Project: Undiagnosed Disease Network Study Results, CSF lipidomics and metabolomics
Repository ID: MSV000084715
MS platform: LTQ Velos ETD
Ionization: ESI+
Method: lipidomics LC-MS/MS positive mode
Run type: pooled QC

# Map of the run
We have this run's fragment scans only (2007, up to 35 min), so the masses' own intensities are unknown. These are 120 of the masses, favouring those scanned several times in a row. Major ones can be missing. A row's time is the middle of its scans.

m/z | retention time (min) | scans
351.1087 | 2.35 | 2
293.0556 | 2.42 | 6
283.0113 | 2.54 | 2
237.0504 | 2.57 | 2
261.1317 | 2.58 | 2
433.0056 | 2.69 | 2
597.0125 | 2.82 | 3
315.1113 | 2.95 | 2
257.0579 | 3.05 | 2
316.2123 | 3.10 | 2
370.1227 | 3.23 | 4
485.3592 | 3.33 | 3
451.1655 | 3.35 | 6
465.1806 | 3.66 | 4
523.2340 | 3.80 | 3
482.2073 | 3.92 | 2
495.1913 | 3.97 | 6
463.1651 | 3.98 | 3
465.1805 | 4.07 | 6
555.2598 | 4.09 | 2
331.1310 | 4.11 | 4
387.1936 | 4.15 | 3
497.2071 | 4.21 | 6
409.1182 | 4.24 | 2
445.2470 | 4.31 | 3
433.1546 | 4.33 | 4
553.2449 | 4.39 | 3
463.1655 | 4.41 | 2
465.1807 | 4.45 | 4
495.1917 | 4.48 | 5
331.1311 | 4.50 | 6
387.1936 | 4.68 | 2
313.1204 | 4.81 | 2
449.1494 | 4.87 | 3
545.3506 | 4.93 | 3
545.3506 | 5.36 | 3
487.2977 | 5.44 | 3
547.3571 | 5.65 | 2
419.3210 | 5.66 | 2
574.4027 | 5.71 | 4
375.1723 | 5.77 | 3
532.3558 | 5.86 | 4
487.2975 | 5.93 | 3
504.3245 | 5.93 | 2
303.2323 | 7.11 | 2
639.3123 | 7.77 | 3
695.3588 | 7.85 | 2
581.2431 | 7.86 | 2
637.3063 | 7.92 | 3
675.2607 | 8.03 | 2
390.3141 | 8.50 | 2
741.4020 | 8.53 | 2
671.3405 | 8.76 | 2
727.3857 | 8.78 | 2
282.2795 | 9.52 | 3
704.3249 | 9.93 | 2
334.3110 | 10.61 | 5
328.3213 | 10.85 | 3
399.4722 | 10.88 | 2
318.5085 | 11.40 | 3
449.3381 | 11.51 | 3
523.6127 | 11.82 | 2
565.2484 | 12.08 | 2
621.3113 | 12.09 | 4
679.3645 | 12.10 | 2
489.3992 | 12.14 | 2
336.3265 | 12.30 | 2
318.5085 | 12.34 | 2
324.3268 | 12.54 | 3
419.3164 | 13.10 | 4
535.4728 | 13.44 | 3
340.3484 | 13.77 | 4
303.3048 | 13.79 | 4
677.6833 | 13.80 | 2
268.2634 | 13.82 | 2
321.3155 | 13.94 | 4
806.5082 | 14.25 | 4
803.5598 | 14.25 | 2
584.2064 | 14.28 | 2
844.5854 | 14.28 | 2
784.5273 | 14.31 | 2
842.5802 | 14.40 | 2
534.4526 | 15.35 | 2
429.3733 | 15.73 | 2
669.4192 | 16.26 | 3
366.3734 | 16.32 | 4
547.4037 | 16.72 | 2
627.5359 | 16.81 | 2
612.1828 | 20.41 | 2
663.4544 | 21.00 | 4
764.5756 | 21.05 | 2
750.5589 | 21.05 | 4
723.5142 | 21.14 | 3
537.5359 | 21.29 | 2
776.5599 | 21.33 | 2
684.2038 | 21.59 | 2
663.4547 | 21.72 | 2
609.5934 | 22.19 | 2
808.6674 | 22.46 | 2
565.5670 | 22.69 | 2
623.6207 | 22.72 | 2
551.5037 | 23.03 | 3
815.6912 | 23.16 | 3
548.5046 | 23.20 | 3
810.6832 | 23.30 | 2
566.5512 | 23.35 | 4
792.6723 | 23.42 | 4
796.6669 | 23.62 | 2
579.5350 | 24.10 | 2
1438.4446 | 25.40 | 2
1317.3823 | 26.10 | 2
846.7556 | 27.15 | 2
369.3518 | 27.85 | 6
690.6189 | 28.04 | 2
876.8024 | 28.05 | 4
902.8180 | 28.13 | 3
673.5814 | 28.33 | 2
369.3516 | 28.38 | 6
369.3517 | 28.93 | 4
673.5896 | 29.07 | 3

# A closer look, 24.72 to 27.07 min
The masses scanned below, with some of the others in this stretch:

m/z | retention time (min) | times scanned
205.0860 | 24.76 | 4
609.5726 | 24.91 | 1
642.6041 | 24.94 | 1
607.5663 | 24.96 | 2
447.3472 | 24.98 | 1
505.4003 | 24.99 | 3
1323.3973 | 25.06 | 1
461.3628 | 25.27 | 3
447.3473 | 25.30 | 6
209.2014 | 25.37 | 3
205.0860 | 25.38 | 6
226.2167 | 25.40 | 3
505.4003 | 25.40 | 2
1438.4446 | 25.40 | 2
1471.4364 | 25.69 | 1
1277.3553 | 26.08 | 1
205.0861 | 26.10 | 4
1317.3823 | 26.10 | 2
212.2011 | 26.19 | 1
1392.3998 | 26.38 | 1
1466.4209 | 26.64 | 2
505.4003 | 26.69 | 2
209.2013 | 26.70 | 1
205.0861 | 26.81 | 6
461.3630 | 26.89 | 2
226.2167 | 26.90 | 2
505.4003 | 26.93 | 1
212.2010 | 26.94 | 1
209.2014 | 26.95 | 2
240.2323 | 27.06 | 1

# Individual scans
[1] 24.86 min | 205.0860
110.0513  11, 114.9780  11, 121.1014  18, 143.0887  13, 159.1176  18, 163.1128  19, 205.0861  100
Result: Best ion formula, uncertain: C12H13O3+. A better scan would help confirm this.

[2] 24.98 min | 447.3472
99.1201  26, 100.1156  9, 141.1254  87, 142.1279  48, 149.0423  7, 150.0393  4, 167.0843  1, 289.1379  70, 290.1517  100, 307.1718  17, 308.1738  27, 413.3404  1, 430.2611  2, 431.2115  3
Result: Best ion formula, uncertain: C28H47O4+. Much of the strong signal is not assigned to this ion.

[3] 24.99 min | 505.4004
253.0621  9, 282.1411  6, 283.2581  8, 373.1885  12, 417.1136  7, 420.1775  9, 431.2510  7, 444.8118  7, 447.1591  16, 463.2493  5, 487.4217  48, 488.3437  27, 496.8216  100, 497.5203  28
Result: Best ion formula, uncertain: C30H53N2O4+. A better scan would help confirm this. Much of the strong signal is not assigned to this ion.

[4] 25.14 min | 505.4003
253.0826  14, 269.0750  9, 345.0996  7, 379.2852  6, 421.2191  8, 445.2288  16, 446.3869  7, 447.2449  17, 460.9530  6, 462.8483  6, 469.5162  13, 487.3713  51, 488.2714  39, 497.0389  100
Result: Best ion formula, uncertain: C30H53N2O4+. A better scan would help confirm this.

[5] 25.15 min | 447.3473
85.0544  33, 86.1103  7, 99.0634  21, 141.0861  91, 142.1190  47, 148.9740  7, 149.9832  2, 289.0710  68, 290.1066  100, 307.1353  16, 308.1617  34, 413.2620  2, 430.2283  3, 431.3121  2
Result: Best ion formula, uncertain: C28H47O4+. Much of the strong signal is not assigned to this ion.

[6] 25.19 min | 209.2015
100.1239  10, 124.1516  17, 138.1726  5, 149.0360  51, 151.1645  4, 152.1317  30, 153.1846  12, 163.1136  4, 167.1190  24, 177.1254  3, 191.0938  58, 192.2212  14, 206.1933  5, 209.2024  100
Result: Composition C13H25N2+; not identified further. A better scan would help confirm this.

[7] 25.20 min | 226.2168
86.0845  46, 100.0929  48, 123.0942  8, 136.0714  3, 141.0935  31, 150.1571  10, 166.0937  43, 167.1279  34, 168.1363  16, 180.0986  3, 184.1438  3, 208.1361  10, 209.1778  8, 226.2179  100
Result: Best ion formula, uncertain: C14H28NO+. A better scan would help confirm this. Much of the strong signal is not assigned to this ion.

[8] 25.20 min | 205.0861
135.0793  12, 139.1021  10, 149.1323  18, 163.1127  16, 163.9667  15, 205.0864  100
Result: Best ion formula, uncertain: C12H13O3+. A better scan would help confirm this.

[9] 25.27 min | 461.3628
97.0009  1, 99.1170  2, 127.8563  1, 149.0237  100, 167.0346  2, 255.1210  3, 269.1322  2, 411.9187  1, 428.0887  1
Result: Likely formula C29H48O4 ([M+H]+, ion C29H49O4+). Class: Benzene and substituted derivatives.
Candidates for C29H48O4 [M+H]+, with the chance of each:
- 1-O-decyl 2-O-undecyl benzene-1,2-dicarboxylate, CCCCCCCCCCCOC(=O)c1ccccc1C(=O)OCCCCCCCCCC: 0.25
- CCCCCCCCCCCCCCOC(=O)c1ccccc1C(=O)OC(C(C)C)C(C)C: 0.04
- 2-O-heptan-2-yl 1-O-tetradecyl benzene-1,2-dicarboxylate, CCCCCCCCCCCCCCOC(=O)c1ccccc1C(=O)OC(C)CCCCC: 0.03
- 1-O-decyl 2-O-(9-methyldecyl) benzene-1,2-dicarboxylate, CCCCCCCCCCOC(=O)c1ccccc1C(=O)OCCCCCCCCC(C)C: 0.03
- something else: 0.65

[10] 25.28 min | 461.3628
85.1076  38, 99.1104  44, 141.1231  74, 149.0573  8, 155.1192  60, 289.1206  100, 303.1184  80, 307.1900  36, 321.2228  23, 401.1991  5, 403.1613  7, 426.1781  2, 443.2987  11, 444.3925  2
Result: Composition C29H49O4+; not identified further. A better scan would help confirm this. Much of the strong signal is not assigned to this ion.

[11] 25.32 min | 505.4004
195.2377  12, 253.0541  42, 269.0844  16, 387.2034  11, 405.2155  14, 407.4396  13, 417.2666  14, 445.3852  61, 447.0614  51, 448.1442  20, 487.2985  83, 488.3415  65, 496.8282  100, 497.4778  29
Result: Likely siloxane background ion. A better scan would help confirm this.

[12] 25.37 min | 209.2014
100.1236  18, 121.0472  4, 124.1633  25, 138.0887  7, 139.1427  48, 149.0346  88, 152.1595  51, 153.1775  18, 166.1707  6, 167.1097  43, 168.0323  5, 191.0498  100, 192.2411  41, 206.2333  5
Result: Composition C13H25N2+; not identified further. A better scan would help confirm this.

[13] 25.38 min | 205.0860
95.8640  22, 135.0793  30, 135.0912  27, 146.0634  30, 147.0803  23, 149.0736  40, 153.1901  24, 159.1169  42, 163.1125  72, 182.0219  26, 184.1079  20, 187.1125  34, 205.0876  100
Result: Best ion formula, uncertain: C12H13O3+. A better scan would help confirm this.

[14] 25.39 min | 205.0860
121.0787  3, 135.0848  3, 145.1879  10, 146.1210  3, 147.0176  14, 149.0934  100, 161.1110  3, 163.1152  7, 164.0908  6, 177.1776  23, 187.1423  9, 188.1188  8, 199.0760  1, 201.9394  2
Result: Best ion formula, uncertain: C12H13O3+. A better scan would help confirm this. Much of the strong signal is not assigned to this ion.

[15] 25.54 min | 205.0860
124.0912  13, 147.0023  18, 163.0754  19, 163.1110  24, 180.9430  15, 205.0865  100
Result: Losses from the precursor: C2H2O to 163.0754. Best ion formula, uncertain: C12H13O3+.

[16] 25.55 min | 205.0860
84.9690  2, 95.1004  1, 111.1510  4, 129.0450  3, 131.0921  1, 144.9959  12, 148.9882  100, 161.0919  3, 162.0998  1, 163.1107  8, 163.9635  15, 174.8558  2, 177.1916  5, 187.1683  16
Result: Best ion formula, uncertain: C12H13O3+. A better scan would help confirm this. Much of the strong signal is not assigned to this ion.

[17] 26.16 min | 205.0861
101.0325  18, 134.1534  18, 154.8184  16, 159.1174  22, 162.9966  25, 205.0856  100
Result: Best ion formula, uncertain: C12H13O3+.

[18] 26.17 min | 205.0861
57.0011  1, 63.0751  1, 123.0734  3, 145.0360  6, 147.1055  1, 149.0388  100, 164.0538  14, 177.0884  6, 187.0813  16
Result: Best ion formula, uncertain: C12H13O3+.

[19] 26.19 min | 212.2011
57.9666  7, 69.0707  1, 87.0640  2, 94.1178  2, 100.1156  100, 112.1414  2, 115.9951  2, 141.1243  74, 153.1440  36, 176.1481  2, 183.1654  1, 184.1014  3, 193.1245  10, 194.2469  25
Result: Best ion formula, uncertain: C13H26NO+.

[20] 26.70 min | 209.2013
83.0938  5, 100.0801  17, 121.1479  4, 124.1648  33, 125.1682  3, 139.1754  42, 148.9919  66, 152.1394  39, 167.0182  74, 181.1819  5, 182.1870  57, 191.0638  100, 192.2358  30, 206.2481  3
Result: Composition C13H25N2+; not identified further. A better scan would help confirm this.

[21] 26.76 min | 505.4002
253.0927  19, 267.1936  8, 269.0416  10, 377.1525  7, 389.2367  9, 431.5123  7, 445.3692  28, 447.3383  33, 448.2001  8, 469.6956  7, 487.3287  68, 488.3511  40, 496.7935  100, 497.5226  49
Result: Best ion formula, uncertain: C30H53N2O4+. A better scan would help confirm this. Much of the strong signal is not assigned to this ion.

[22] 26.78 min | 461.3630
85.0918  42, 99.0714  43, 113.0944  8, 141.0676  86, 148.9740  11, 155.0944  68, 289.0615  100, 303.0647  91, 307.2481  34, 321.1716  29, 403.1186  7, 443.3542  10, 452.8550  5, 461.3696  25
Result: Best ion formula, uncertain: C29H49O4+. A better scan would help confirm this. Much of the strong signal is not assigned to this ion.

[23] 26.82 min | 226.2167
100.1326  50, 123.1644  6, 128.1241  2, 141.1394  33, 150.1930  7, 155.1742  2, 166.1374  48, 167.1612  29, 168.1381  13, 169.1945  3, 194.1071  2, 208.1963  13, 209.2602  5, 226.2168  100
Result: Best ion formula, uncertain: C14H28NO+. A better scan would help confirm this. Much of the strong signal is not assigned to this ion.

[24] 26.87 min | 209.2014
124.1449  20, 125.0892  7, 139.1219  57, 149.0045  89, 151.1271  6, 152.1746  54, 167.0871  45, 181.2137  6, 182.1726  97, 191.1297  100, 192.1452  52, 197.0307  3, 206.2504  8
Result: Composition C13H25N2+; not identified further. A better scan would help confirm this.

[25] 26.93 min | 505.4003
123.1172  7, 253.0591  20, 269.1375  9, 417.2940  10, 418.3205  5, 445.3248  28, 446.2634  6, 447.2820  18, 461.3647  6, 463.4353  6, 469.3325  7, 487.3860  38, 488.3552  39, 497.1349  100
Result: Best ion formula, uncertain: C30H53N2O4+. A better scan would help confirm this.

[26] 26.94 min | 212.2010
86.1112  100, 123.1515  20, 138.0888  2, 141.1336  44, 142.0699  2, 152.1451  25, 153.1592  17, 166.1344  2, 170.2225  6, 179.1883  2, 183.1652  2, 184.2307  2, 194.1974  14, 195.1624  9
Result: Composition C13H26NO+; not identified further. A better scan would help confirm this. Much of the strong signal is not assigned to this ion.

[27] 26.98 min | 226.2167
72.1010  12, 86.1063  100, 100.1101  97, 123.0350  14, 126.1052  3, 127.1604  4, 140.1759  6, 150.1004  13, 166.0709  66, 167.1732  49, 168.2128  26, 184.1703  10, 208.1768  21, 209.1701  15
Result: Best ion formula, uncertain: C14H28NO+. A better scan would help confirm this. Much of the strong signal is not assigned to this ion.

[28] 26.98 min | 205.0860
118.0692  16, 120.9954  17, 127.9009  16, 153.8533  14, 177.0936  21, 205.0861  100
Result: Best ion formula, uncertain: C12H13O3+. A better scan would help confirm this.

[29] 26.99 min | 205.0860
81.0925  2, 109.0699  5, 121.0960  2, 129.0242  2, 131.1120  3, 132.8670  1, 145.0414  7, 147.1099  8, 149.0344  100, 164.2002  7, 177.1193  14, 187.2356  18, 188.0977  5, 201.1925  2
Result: Best ion formula, uncertain: C12H13O3+. A better scan would help confirm this. Much of the strong signal is not assigned to this ion.

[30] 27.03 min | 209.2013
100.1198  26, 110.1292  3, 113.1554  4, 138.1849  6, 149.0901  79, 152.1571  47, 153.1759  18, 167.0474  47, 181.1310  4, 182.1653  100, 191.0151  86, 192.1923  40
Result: Composition C13H25N2+; not identified further. A better scan would help confirm this.

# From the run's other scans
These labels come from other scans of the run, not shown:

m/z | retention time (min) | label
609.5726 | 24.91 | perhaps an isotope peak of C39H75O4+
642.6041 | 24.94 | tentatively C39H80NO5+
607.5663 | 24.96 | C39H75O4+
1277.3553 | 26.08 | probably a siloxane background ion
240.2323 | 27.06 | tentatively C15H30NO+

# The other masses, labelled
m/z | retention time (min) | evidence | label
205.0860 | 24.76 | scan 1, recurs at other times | tentatively C12H13O3+ (perhaps background, or a peak's tail)
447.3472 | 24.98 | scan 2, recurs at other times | tentatively C28H47O4+ (the spectrum may be mixed) (perhaps background, or a peak's tail)
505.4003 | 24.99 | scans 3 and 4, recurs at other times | tentatively C30H53N2O4+ (the spectrum may be mixed) (perhaps background, or a peak's tail)
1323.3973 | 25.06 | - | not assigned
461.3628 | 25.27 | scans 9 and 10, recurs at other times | probably C29H48O4 [M+H]+ (perhaps background, or a peak's tail)
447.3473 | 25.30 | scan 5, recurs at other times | tentatively C28H47O4+ (the spectrum may be mixed) (perhaps background, or a peak's tail)
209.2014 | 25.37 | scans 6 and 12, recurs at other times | probably C13H25N2+ (perhaps background, or a peak's tail)
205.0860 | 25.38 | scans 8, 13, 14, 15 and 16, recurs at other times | tentatively C12H13O3+ (perhaps background, or a peak's tail)
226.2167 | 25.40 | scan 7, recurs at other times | tentatively C14H28NO+ (the spectrum may be mixed) (perhaps background, or a peak's tail)
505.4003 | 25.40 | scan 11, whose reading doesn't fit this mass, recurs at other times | not assigned (perhaps background, or a peak's tail)
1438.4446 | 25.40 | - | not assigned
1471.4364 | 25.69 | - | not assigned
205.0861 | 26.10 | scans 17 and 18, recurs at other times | tentatively C12H13O3+ (perhaps background, or a peak's tail)
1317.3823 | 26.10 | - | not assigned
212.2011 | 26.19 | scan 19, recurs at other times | tentatively C13H26NO+ (perhaps background, or a peak's tail)
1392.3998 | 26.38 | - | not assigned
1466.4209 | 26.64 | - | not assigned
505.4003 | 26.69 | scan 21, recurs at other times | tentatively C30H53N2O4+ (the spectrum may be mixed) (perhaps background, or a peak's tail)
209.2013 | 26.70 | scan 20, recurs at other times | probably C13H25N2+ (perhaps background, or a peak's tail)
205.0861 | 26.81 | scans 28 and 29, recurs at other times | tentatively C12H13O3+ (perhaps background, or a peak's tail)
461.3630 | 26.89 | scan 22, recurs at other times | tentatively C29H49O4+ (the spectrum may be mixed) (perhaps background, or a peak's tail)
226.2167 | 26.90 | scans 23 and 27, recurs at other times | tentatively C14H28NO+ (the spectrum may be mixed) (perhaps background, or a peak's tail)
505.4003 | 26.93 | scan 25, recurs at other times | tentatively C30H53N2O4+ (perhaps background, or a peak's tail)
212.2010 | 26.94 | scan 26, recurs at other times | probably C13H26NO+ (the spectrum may be mixed) (perhaps background, or a peak's tail)
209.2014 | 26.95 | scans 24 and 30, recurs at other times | probably C13H25N2+ (perhaps background, or a peak's tail)